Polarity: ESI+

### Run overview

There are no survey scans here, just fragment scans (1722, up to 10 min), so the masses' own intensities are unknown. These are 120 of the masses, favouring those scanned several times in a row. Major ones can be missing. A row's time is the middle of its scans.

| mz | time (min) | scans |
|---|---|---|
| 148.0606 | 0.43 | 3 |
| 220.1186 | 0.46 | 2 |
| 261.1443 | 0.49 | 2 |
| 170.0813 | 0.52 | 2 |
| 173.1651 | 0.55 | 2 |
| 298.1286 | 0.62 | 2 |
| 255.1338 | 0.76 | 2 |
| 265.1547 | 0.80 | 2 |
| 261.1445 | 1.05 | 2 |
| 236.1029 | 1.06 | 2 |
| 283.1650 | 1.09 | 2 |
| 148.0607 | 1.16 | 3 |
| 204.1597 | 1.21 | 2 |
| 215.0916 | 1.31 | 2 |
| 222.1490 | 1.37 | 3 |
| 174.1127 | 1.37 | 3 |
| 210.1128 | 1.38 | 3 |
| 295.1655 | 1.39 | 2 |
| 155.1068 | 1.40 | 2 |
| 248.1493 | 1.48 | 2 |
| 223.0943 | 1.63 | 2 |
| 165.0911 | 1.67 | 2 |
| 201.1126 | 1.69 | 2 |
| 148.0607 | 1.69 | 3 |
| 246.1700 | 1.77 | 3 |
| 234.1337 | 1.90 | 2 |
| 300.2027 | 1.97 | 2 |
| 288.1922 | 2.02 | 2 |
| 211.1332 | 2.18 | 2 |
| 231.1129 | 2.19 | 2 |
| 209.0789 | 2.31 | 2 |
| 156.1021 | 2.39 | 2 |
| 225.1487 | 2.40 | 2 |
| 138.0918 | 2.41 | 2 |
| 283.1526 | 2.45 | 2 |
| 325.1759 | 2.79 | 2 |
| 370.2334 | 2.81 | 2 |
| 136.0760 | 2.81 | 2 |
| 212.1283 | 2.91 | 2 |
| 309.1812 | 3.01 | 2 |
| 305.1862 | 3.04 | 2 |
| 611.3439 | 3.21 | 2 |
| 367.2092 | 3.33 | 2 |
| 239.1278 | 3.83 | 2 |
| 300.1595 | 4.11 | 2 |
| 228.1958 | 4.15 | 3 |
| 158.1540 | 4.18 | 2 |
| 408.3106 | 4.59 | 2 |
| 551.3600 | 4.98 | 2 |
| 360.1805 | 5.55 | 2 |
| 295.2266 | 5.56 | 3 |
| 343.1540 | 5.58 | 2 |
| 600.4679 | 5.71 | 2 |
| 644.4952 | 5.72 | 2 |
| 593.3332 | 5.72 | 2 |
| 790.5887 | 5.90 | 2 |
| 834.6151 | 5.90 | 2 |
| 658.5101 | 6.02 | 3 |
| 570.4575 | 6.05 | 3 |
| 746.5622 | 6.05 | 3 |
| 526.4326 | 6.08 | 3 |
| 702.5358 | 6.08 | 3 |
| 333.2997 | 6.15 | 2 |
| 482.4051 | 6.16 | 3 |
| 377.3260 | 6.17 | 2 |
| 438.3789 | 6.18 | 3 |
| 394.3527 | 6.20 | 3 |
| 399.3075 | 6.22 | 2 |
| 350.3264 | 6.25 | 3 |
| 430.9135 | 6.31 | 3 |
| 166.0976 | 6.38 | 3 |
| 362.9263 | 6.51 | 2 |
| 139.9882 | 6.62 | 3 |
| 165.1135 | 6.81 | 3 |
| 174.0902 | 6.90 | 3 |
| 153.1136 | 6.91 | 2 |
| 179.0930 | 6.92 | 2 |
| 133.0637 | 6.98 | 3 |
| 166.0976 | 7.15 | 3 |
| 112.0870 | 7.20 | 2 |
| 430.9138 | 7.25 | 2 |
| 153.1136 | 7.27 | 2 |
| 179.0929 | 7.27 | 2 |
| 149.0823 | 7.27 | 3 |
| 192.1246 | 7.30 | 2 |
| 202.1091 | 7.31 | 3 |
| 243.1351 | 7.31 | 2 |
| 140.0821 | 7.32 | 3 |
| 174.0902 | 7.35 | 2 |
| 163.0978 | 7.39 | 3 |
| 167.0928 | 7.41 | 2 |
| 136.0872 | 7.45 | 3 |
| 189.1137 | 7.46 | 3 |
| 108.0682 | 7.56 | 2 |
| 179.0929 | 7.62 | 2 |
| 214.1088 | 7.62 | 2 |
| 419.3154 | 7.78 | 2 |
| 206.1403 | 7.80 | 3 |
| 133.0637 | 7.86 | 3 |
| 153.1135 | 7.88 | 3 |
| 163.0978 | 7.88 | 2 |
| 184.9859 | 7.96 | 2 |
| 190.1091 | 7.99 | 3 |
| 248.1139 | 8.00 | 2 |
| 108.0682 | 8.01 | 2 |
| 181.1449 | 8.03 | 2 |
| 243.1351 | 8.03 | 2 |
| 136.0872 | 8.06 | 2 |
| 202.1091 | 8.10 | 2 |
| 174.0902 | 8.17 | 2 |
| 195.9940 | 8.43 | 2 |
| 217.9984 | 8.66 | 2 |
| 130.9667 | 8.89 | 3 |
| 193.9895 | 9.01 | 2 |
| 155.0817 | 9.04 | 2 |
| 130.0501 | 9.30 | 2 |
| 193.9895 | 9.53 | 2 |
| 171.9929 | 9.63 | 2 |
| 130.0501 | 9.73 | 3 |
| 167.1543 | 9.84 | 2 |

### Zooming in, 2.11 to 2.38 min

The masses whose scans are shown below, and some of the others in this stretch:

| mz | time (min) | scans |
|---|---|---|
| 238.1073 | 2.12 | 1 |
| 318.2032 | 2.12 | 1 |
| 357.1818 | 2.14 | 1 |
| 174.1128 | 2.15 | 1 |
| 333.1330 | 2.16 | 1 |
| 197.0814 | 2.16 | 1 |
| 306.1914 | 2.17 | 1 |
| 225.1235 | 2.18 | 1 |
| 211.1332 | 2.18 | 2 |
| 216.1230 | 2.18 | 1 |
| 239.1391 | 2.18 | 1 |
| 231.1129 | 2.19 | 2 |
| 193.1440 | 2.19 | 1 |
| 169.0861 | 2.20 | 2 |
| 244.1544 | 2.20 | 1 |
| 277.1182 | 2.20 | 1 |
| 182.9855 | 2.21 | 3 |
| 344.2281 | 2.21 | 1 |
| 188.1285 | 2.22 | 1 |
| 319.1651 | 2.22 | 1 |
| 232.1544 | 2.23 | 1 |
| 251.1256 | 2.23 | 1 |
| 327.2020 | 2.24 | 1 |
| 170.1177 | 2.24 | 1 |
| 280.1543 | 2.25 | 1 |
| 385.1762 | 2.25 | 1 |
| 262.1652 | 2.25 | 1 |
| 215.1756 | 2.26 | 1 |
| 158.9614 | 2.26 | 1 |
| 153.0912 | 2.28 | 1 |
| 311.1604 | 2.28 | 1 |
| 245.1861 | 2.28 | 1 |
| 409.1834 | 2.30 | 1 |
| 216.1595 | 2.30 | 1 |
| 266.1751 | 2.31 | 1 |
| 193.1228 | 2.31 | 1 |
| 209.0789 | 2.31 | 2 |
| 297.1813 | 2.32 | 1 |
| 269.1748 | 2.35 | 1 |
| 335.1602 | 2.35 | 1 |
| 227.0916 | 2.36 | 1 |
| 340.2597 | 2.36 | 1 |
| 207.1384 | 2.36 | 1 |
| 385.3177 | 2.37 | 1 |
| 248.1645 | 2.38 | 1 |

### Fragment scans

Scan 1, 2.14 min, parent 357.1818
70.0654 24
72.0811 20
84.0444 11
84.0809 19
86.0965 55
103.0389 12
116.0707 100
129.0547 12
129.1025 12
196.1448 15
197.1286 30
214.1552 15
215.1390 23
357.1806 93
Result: Small ions: 129.1025 C6H13N2O+, 129.0547 C6H9O3+, 116.0707 C5H10NO2+, 103.0389 C4H7O3+, 86.0965 C5H12N+, 84.0809 C5H10N+, 84.0444 C4H6NO+, 72.0811 C4H10N+, 70.0654 C4H8N+. Often a marker: 86.0965 (leucine or isoleucine immonium), 84.0809 (lysine or pipecolate immonium), 70.0654 (proline immonium); isomers are possible. Ranked ion formulas (unconfirmed): C20H25N2O4+, score 0.21. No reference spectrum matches.

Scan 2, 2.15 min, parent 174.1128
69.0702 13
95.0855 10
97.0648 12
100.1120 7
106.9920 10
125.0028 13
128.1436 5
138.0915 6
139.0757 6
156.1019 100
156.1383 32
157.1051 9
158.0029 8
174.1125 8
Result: Ion C8H16NO3+, likely [M+H]+ of C8H15NO3; structure open. Confidence 0.77.
Peaks:
- 69.0702 C5H9+
- 95.0855 C7H11+
- 97.0648 C6H9O+
- 100.1120 C6H14N+
- 138.0915 C8H12NO+
- 139.0757 C8H11O2+
- 156.1019 C8H14NO2+
- 174.1125 C8H16NO3+ (precursor)

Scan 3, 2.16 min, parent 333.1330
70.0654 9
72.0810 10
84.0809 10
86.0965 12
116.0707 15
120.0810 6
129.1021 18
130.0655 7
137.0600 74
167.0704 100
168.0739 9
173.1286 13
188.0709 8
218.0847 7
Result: Possibly a dimer of the ion at 167.0704. Small ions: 173.1286 C8H17N2O2+, 137.0600 C8H9O2+, 130.0655 C9H8N+, 129.1021 C6H13N2O+, 120.0810 C8H10N+, 116.0707 C5H10NO2+, 86.0965 C5H12N+, 84.0809 C5H10N+, 72.0810 C4H10N+, 70.0654 C4H8N+. No confident formula. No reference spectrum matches.

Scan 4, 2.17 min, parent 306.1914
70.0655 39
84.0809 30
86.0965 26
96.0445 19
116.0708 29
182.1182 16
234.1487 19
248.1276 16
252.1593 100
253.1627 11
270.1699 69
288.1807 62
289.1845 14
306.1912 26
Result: Ion C14H28NO6+, likely [M+H]+ of C14H27NO6; structure open. Confidence 0.95.
Peaks:
- 70.0655 C4H8N+
- 84.0809 C5H10N+
- 86.0965 C5H12N+
- 96.0445 C5H6NO+
- 116.0708 C5H10NO2+
- 234.1487 C14H20NO2+
- 252.1593 C14H22NO3+
- 270.1699 C14H24NO4+
- 288.1807 C14H26NO5+
- 306.1912 C14H28NO6+ (precursor)

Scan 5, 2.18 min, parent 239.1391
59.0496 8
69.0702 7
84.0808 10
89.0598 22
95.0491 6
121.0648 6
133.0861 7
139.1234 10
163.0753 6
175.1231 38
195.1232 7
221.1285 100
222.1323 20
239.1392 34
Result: Ion C12H19N2O3+, likely [M+H]+ of C12H18N2O3; structure open. Confidence 0.92.
Peaks:
- 59.0496 C3H7O+
- 69.0702 C5H9+
- 84.0808 C5H10N+
- 95.0491 C6H7O+
- 121.0648 C8H9O+
- 139.1234 C8H15N2+
- 163.0753 C10H11O2+
- 175.1231 C11H15N2+
- 221.1285 C12H17N2O2+
- 239.1392 C12H19N2O3+ (precursor)

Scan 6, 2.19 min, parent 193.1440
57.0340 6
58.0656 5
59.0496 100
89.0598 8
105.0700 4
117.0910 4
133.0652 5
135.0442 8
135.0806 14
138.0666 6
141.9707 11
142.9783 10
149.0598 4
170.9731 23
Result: Tentative composition C9H21O4+. Confidence 0.74.
Peaks:
- 57.0340 C3H5O+
- 59.0496 C3H7O+
- 89.0598 C4H9O2+
- 105.0700 C8H9+
- 117.0910 C6H13O2+
Candidates for C9H20O4 [M+H]+, with the chance of each:
- 2-[2-(2-hydroxypropoxy)propoxy]propan-1-ol, CC(O)COC(C)COC(C)CO 0.16
- 3-[3-(3-hydroxypropoxy)propoxy]propan-1-ol, OCCCOCCCOCCCO 0.11
- none of these 0.73

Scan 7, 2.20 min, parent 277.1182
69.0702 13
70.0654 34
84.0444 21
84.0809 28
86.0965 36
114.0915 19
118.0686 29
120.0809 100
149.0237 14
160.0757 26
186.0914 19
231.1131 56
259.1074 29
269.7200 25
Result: [M+H]+ of C14H16N2O4; a weak lead is 3-(5-benzyl-3,6-dioxopiperazin-2-yl)propanoic acid, O=C(O)CCC1NC(=O)C(Cc2ccccc2)NC1=O or something close to it. Confidence 0.62. Likely class: Carboxylic acids and derivatives.
Peaks:
- 69.0702 C5H9+
- 70.0654 C4H8N+
- 84.0444 C4H6NO+
- 84.0809 C5H10N+
- 86.0965 C5H12N+
- 114.0915 C6H12NO+
- 120.0809 C8H10N+
- 149.0237 C8H5O3+
- 160.0757 C10H10NO+
- 186.0914 C12H12NO+
- 231.1131 C13H15N2O2+
- 259.1074 C14H15N2O3+

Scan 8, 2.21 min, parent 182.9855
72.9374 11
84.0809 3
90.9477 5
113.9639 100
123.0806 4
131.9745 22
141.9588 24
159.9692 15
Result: Reads as inorganic or metal-containing ion. Confidence 0.80.

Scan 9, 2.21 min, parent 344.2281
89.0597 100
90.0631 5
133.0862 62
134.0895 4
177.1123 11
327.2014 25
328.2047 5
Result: [M+NH4]+ of C14H30O8: heptaethylene glycol, OCCOCCOCCOCCOCCOCCOCCO. Confidence 0.96.
Peaks:
- 89.0597 C4H9O2+ from *CCOCCO
- 133.0862 C6H13O3+ from *CCOCCOCCO
- 177.1123 C8H17O4+ from *CCOCCOCCOCCO
- 327.2014 C14H31O8+
Candidates for C14H30O8 [M+NH4]+, with the chance of each:
- heptaethylene glycol, OCCOCCOCCOCCOCCOCCOCCO 0.96
- none of these 0.04

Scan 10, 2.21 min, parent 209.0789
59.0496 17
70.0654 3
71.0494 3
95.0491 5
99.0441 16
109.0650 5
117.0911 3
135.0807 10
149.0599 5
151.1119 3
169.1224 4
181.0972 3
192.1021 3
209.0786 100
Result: Small ions: 117.0911 C6H13O2+, 109.0650 C7H9O+, 99.0441 C5H7O2+, 95.0491 C6H7O+, 71.0494 C4H7O+, 70.0654 C4H8N+, 59.0496 C3H7O+. Often a marker: 70.0654 (proline immonium); isomers are possible. No confident formula. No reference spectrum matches.

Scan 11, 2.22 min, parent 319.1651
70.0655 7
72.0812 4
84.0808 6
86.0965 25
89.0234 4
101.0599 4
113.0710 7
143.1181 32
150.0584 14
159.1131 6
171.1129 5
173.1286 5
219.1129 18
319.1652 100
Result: Tentative composition C17H23N2O4+. This ion alone may not settle the call. Confidence 0.90.
Peaks:
- 70.0655 C4H8N+
- 72.0812 C4H10N+
- 84.0808 C5H10N+
- 86.0965 C5H12N+
- 89.0234 C3H5O3+
- 101.0599 C5H9O2+
- 113.0710 C5H9N2O+
- 143.1181 C7H15N2O+
- 159.1131 C7H15N2O2+
- 171.1129 C8H15N2O2+
- 173.1286 C8H17N2O2+
- 219.1129 C12H15N2O2+
- 319.1652 C17H23N2O4+ (precursor)

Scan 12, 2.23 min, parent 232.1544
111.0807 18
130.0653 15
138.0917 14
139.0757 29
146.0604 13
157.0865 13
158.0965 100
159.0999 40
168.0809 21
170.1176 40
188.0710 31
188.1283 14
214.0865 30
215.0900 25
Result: Ion formula C11H22NO4+; adduct and structure open. This scan alone may not settle the call.

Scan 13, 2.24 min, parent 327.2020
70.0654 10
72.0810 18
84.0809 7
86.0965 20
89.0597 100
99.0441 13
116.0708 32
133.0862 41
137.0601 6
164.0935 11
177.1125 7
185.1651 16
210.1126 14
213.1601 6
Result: Comes out with scan 9, and the two masses fit one molecule, C14H30O8, as [M+NH4]+ there and [M+H]+ here. From this scan alone: Small ions: 164.0935 C7H10N5+, 133.0862 C6H13O3+, 116.0708 C5H10NO2+, 99.0441 C5H7O2+, 89.0597 C4H9O2+, 86.0965 C5H12N+, 84.0809 C5H10N+, 72.0810 C4H10N+, 70.0654 C4H8N+. Often a marker: 133.0862 (polyethylene glycol unit), 89.0597 (polyethylene glycol unit), 86.0965 (leucine or isoleucine immonium); isomers are possible. No confident formula. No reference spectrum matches.

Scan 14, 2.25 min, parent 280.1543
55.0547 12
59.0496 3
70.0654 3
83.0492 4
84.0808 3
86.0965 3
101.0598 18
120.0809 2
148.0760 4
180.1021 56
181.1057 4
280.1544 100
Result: Tentative composition C15H22NO4+. Confidence 0.74.
Peaks:
- 55.0547 C4H7+
- 59.0496 C3H7O+
- 70.0654 C4H8N+
- 83.0492 C5H7O+
- 84.0808 C5H10N+
- 86.0965 C5H12N+
- 101.0598 C5H9O2+
- 148.0760 C9H10NO+
- 180.1021 C10H14NO2+
- 280.1544 C15H22NO4+ (precursor)

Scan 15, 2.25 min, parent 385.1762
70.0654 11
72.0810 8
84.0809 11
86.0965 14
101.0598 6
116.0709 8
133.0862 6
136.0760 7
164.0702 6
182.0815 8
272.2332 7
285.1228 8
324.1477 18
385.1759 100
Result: Tentative composition C21H25N2O5+. This scan alone may not settle the call. Confidence 0.77.
Peaks:
- 70.0654 C4H8N+
- 72.0810 C4H10N+
- 84.0809 C5H10N+
- 86.0965 C5H12N+
- 101.0598 C5H9O2+
- 116.0709 C5H10NO2+
- 136.0760 C8H10NO+
- 164.0702 C9H10NO2+
- 182.0815 C9H12NO3+
- 285.1228 C16H17N2O3+
- 324.1477 C19H20N2O3+•
- 385.1759 C21H25N2O5+ (precursor)

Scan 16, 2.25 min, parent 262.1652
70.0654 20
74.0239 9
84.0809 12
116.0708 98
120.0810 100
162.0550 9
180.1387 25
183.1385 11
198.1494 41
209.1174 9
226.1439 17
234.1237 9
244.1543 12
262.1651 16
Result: Tentative composition C12H24NO5+. Confidence 0.59.
Peaks:
- 70.0654 C4H8N+
- 74.0239 C2H4NO2+
- 84.0809 C5H10N+
- 116.0708 C5H10NO2+
- 120.0810 C8H10N+
- 180.1387 C11H18NO+
- 183.1385 C11H19O2+
- 198.1494 C11H20NO2+
- 209.1174 C12H17O3+
- 226.1439 C12H20NO3+
- 244.1543 C12H22NO4+
- 262.1651 C12H24NO5+ (precursor)

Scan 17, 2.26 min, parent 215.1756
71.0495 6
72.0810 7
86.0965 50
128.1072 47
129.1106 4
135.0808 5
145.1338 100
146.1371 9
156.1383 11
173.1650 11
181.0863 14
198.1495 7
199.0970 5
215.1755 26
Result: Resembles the [M+H]+ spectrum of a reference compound (CCC(=O)NCCCCCNC(C)=O, m/z 201.1598); the precursor differs by +CH2. Formula C11H22N2O2, [M+H]+. Likely change: one more CH2 (methylated form or homolog). The link is tentative.
Peaks:
- 71.0495 C4H7O+
- 72.0810 C4H10N+
- 86.0965 C5H12N+
- 128.1072 C7H14NO+
- 145.1338 C7H17N2O+
- 156.1383 C9H18NO+
- 173.1650 C9H21N2O+
- 198.1495 C11H20NO2+
- 215.1755 C11H23N2O2+ (precursor)

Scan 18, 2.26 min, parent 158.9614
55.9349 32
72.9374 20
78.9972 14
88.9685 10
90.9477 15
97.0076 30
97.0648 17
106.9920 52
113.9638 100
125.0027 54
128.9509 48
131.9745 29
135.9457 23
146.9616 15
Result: Reads as salt cluster ion. Confidence 0.80.

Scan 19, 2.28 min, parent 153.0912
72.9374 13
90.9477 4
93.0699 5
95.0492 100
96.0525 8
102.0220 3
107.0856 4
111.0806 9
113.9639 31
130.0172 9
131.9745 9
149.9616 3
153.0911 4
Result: Ion C9H13O2+, likely [M+H]+ of C9H12O2; structure open. Confidence 0.91.
Peaks:
- 93.0699 C7H9+
- 95.0492 C6H7O+
- 111.0806 C7H11O+
- 153.0911 C9H13O2+ (precursor)

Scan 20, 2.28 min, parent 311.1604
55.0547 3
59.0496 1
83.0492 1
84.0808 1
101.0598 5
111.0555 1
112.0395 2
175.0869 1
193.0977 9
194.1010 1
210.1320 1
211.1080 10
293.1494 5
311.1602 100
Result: Tentative composition C15H23N2O5+. Confidence 0.68.
Peaks:
- 55.0547 C4H7+
- 59.0496 C3H7O+
- 83.0492 C5H7O+
- 84.0808 C5H10N+
- 101.0598 C5H9O2+
- 111.0555 C5H7N2O+
- 112.0395 C5H6NO2+
- 175.0869 C10H11N2O+
- 193.0977 C10H13N2O2+
- 211.1080 C10H15N2O3+
- 293.1494 C15H21N2O4+
- 311.1602 C15H23N2O5+ (precursor)
Candidates for C15H22N2O5 [M+H]+, with the chance of each:
- 5-[[3-(4-carboxybutoxy)-2-pyridinyl]amino]pentanoic acid, O=C(O)CCCCNc1ncccc1OCCCCC(=O)O 0.31
- O=C(O)CCCCN(CCCCC(=O)O)c1ncccc1O (in silico) 0.03
- none of these 0.66

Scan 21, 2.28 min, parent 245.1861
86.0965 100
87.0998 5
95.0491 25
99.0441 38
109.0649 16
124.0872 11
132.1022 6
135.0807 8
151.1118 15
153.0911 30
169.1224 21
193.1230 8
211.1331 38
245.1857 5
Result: Ion C12H25N2O3+, likely [M+H]+ of C12H24N2O3; structure open. Confidence 0.99. Likely class: Carboxylic acids and derivatives.
Peaks:
- 86.0965 C5H12N+
- 95.0491 C6H7O+
- 99.0441 C5H7O2+
- 109.0649 C7H9O+
- 132.1022 C6H14NO2+
- 135.0807 C9H11O+
- 151.1118 C10H15O+
- 153.0911 C9H13O2+
- 169.1224 C10H17O2+
- 245.1857 C12H25N2O3+ (precursor)
Candidates for C12H24N2O3 [M+H]+, with the chance of each:
- H-Leu-Ile-OH, CCC(C)C(NC(=O)C(N)CC(C)C)C(=O)O 0.06
- Leucylleucine, CC(C)CC(N)C(=O)NC(CC(C)C)C(=O)O 0.05
- none of these 0.89

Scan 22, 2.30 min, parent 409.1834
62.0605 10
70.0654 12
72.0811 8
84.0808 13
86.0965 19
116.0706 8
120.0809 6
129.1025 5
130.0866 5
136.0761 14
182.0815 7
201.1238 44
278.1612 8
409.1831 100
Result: Small ions: 136.0761 C8H10NO+, 130.0866 C6H12NO2+, 129.1025 C6H13N2O+, 120.0809 C8H10N+, 116.0706 C5H10NO2+, 86.0965 C5H12N+, 84.0808 C5H10N+, 72.0811 C4H10N+, 70.0654 C4H8N+, 62.0605 C2H8NO+. Often a marker: 136.0761 (tyrosine immonium), 86.0965 (leucine or isoleucine immonium), 84.0808 (lysine or pipecolate immonium); isomers are possible. Ranked ion formulas (unconfirmed): C17H25N6O6+, score 0.27. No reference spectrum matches.

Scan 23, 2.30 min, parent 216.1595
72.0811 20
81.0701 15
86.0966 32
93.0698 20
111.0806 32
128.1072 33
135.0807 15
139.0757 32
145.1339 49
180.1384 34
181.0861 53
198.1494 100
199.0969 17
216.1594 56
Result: Ion formula C11H22NO3+; adduct and structure open. Confidence 0.99.
Peaks:
- 72.0811 C4H10N+
- 81.0701 C6H9+
- 86.0966 C5H12N+
- 93.0698 C7H9+
- 111.0806 C7H11O+
- 128.1072 C7H14NO+
- 135.0807 C9H11O+
- 139.0757 C8H11O2+
- 180.1384 C11H18NO+
- 198.1494 C11H20NO2+
- 216.1594 C11H22NO3+ (precursor)

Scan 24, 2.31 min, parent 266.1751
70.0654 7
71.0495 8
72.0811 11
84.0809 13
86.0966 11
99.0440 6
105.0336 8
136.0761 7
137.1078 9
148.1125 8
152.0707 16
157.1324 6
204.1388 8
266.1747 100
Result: Ion formula C15H24NO3+; adduct and structure open. Confidence 1.00.
Peaks:
- 70.0654 C4H8N+
- 71.0495 C4H7O+
- 72.0811 C4H10N+
- 84.0809 C5H10N+
- 86.0966 C5H12N+
- 99.0440 C5H7O2+
- 105.0336 C7H5O+
- 136.0761 C8H10NO+
- 148.1125 C10H14N+
- 152.0707 C8H10NO2+
- 204.1388 C13H18NO+
- 266.1747 C15H24NO3+ (precursor)
Candidates for C15H23NO3 [M+H]+, with the chance of each:
- oxprenolol, C=CCOc1ccccc1OCC(O)CNC(C)C 0.20
- none of these 0.80

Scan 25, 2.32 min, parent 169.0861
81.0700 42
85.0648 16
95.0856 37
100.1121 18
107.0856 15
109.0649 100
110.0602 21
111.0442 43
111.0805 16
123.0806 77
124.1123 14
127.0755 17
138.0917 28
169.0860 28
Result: Ion C9H13O3+, likely [M+H]+ of C9H12O3; structure open. Confidence 0.89.
Peaks:
- 81.0700 C6H9+
- 85.0648 C5H9O+
- 95.0856 C7H11+
- 107.0856 C8H11+
- 109.0649 C7H9O+
- 111.0442 C6H7O2+
- 111.0805 C7H11O+
- 123.0806 C8H11O+
- 127.0755 C7H11O2+
- 169.0860 C9H13O3+ (precursor)
Candidates for C9H12O3 [M+H]+, with the chance of each:
- 3,5-dimethyl-5-(2-oxopropyl)furan-2-one, CC(=O)CC1(C)C=C(C)C(=O)O1 0.07
- 3-methyl-2-(3-oxobutyl)-2H-furan-5-one, CC(=O)CCC1OC(=O)C=C1C 0.07
- 2-(3-oxobutyl)cyclopentane-1,3-dione, CC(=O)CCC1C(=O)CCC1=O 0.04
- CC(=O)CCC1=C(C)COC1=O (in silico) 0.04
- none of these 0.78

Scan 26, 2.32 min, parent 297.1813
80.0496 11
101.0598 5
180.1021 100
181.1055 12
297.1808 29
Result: Tentative composition C15H25N2O4+. This ion alone may not settle the call. Confidence 0.69.
Peaks:
- 80.0496 C5H6N+
- 101.0598 C5H9O2+
- 180.1021 C10H14NO2+
- 297.1808 C15H25N2O4+ (precursor)

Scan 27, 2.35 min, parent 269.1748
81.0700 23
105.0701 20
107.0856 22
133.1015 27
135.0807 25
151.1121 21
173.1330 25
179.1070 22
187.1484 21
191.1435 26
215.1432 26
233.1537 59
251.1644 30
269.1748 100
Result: Precursor loses H2O to 251.1644, 2 H2O to 233.1537, 3 H2O to 215.1432. Small ions: 151.1121 C10H15O+, 135.0807 C9H11O+, 133.1015 C10H13+, 107.0856 C8H11+, 105.0701 C8H9+, 81.0700 C6H9+. No confident formula. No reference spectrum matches.

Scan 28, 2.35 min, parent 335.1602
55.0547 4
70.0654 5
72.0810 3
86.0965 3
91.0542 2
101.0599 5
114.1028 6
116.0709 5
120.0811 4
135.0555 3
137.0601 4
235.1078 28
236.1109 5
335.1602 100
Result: Ion C17H23N2O5+, likely [M+H]+ of C17H22N2O5; structure open. This scan alone may not settle the call. Confidence 0.73.
Peaks:
- 55.0547 C4H7+
- 70.0654 C4H8N+
- 72.0810 C4H10N+
- 86.0965 C5H12N+
- 91.0542 C7H7+
- 101.0599 C5H9O2+
- 116.0709 C5H10NO2+
- 120.0811 C8H10N+
- 135.0555 C7H7N2O+
- 137.0601 C8H9O2+
- 235.1078 C12H15N2O3+
- 335.1602 C17H23N2O5+ (precursor)

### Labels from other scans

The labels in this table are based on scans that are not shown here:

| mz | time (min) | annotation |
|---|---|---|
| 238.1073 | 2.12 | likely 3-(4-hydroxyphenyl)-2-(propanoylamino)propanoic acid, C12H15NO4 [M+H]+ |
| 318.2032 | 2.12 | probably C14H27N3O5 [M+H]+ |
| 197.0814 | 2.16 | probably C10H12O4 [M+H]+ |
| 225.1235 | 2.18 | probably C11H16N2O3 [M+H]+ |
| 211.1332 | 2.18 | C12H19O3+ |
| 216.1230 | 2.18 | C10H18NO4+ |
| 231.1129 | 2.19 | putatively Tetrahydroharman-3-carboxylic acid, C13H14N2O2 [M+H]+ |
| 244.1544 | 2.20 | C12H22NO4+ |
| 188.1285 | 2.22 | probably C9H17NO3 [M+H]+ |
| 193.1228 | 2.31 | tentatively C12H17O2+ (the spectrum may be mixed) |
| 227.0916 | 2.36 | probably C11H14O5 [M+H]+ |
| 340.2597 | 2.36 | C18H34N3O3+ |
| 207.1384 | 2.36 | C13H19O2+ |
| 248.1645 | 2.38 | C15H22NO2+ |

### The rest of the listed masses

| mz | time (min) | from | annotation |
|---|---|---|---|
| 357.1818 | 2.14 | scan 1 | unknown |
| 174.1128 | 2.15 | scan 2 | probably C8H15NO3 [M+H]+ |
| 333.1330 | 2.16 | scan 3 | unknown |
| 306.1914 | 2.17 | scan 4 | probably C14H27NO6 [M+H]+ |
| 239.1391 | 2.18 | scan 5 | probably C12H18N2O3 [M+H]+ |
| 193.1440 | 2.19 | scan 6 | tentatively C9H21O4+ |
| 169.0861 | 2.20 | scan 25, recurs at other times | probably C9H12O3 [M+H]+ (perhaps background, or a peak's tail) |
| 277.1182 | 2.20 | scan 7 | tentatively 3-(5-benzyl-3,6-dioxopiperazin-2-yl)propanoic acid or an isomer, C14H16N2O4 [M+H]+ |
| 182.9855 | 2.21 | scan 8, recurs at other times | probably an inorganic or metal-containing ion (perhaps background, or a peak's tail) |
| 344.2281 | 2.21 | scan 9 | heptaethylene glycol, C14H30O8 [M+NH4]+, usually a lab contaminant |
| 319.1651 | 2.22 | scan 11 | tentatively C17H23N2O4+ |
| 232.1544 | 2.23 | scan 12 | probably C11H22NO4+ |
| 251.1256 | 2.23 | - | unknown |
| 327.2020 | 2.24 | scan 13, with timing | probably [M+H]+ of the molecule that gives 344.2281 (heptaethylene glycol), usually a lab contaminant |
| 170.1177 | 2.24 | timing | probably [M+NH4]+ of the molecule that gives 153.0912 (C9H12O2) |
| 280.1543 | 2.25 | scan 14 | tentatively C15H22NO4+ |
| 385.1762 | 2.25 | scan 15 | tentatively C21H25N2O5+ |
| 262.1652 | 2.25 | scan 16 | tentatively C12H24NO5+ |
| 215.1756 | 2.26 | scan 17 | probably C11H22N2O2 [M+H]+ |
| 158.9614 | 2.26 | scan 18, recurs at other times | probably a salt cluster ion (perhaps background, or a peak's tail) |
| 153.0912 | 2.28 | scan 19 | probably C9H12O2 [M+H]+ |
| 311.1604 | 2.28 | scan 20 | tentatively C15H23N2O5+ |
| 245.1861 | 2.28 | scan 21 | probably C12H24N2O3 [M+H]+ |
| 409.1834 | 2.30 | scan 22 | unknown |
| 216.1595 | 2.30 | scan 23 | C11H22NO3+ |
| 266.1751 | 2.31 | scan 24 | C15H24NO3+ |
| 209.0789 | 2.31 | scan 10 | unknown |
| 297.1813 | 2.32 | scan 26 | tentatively C15H25N2O4+ |
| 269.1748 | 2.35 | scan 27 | unknown |
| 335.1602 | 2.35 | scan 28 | probably C17H22N2O5 [M+H]+ |
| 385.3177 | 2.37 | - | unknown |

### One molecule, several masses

- At 2.21 min, 2 masses probably come from one molecule, heptaethylene glycol (C14H30O8), usually a lab contaminant: 344.2281 [M+NH4]+ and 327.2020 [M+H]+.
- At 2.28 min, 2 masses probably come from one molecule, C9H12O2: 153.0912 [M+H]+ and 170.1177 [M+NH4]+.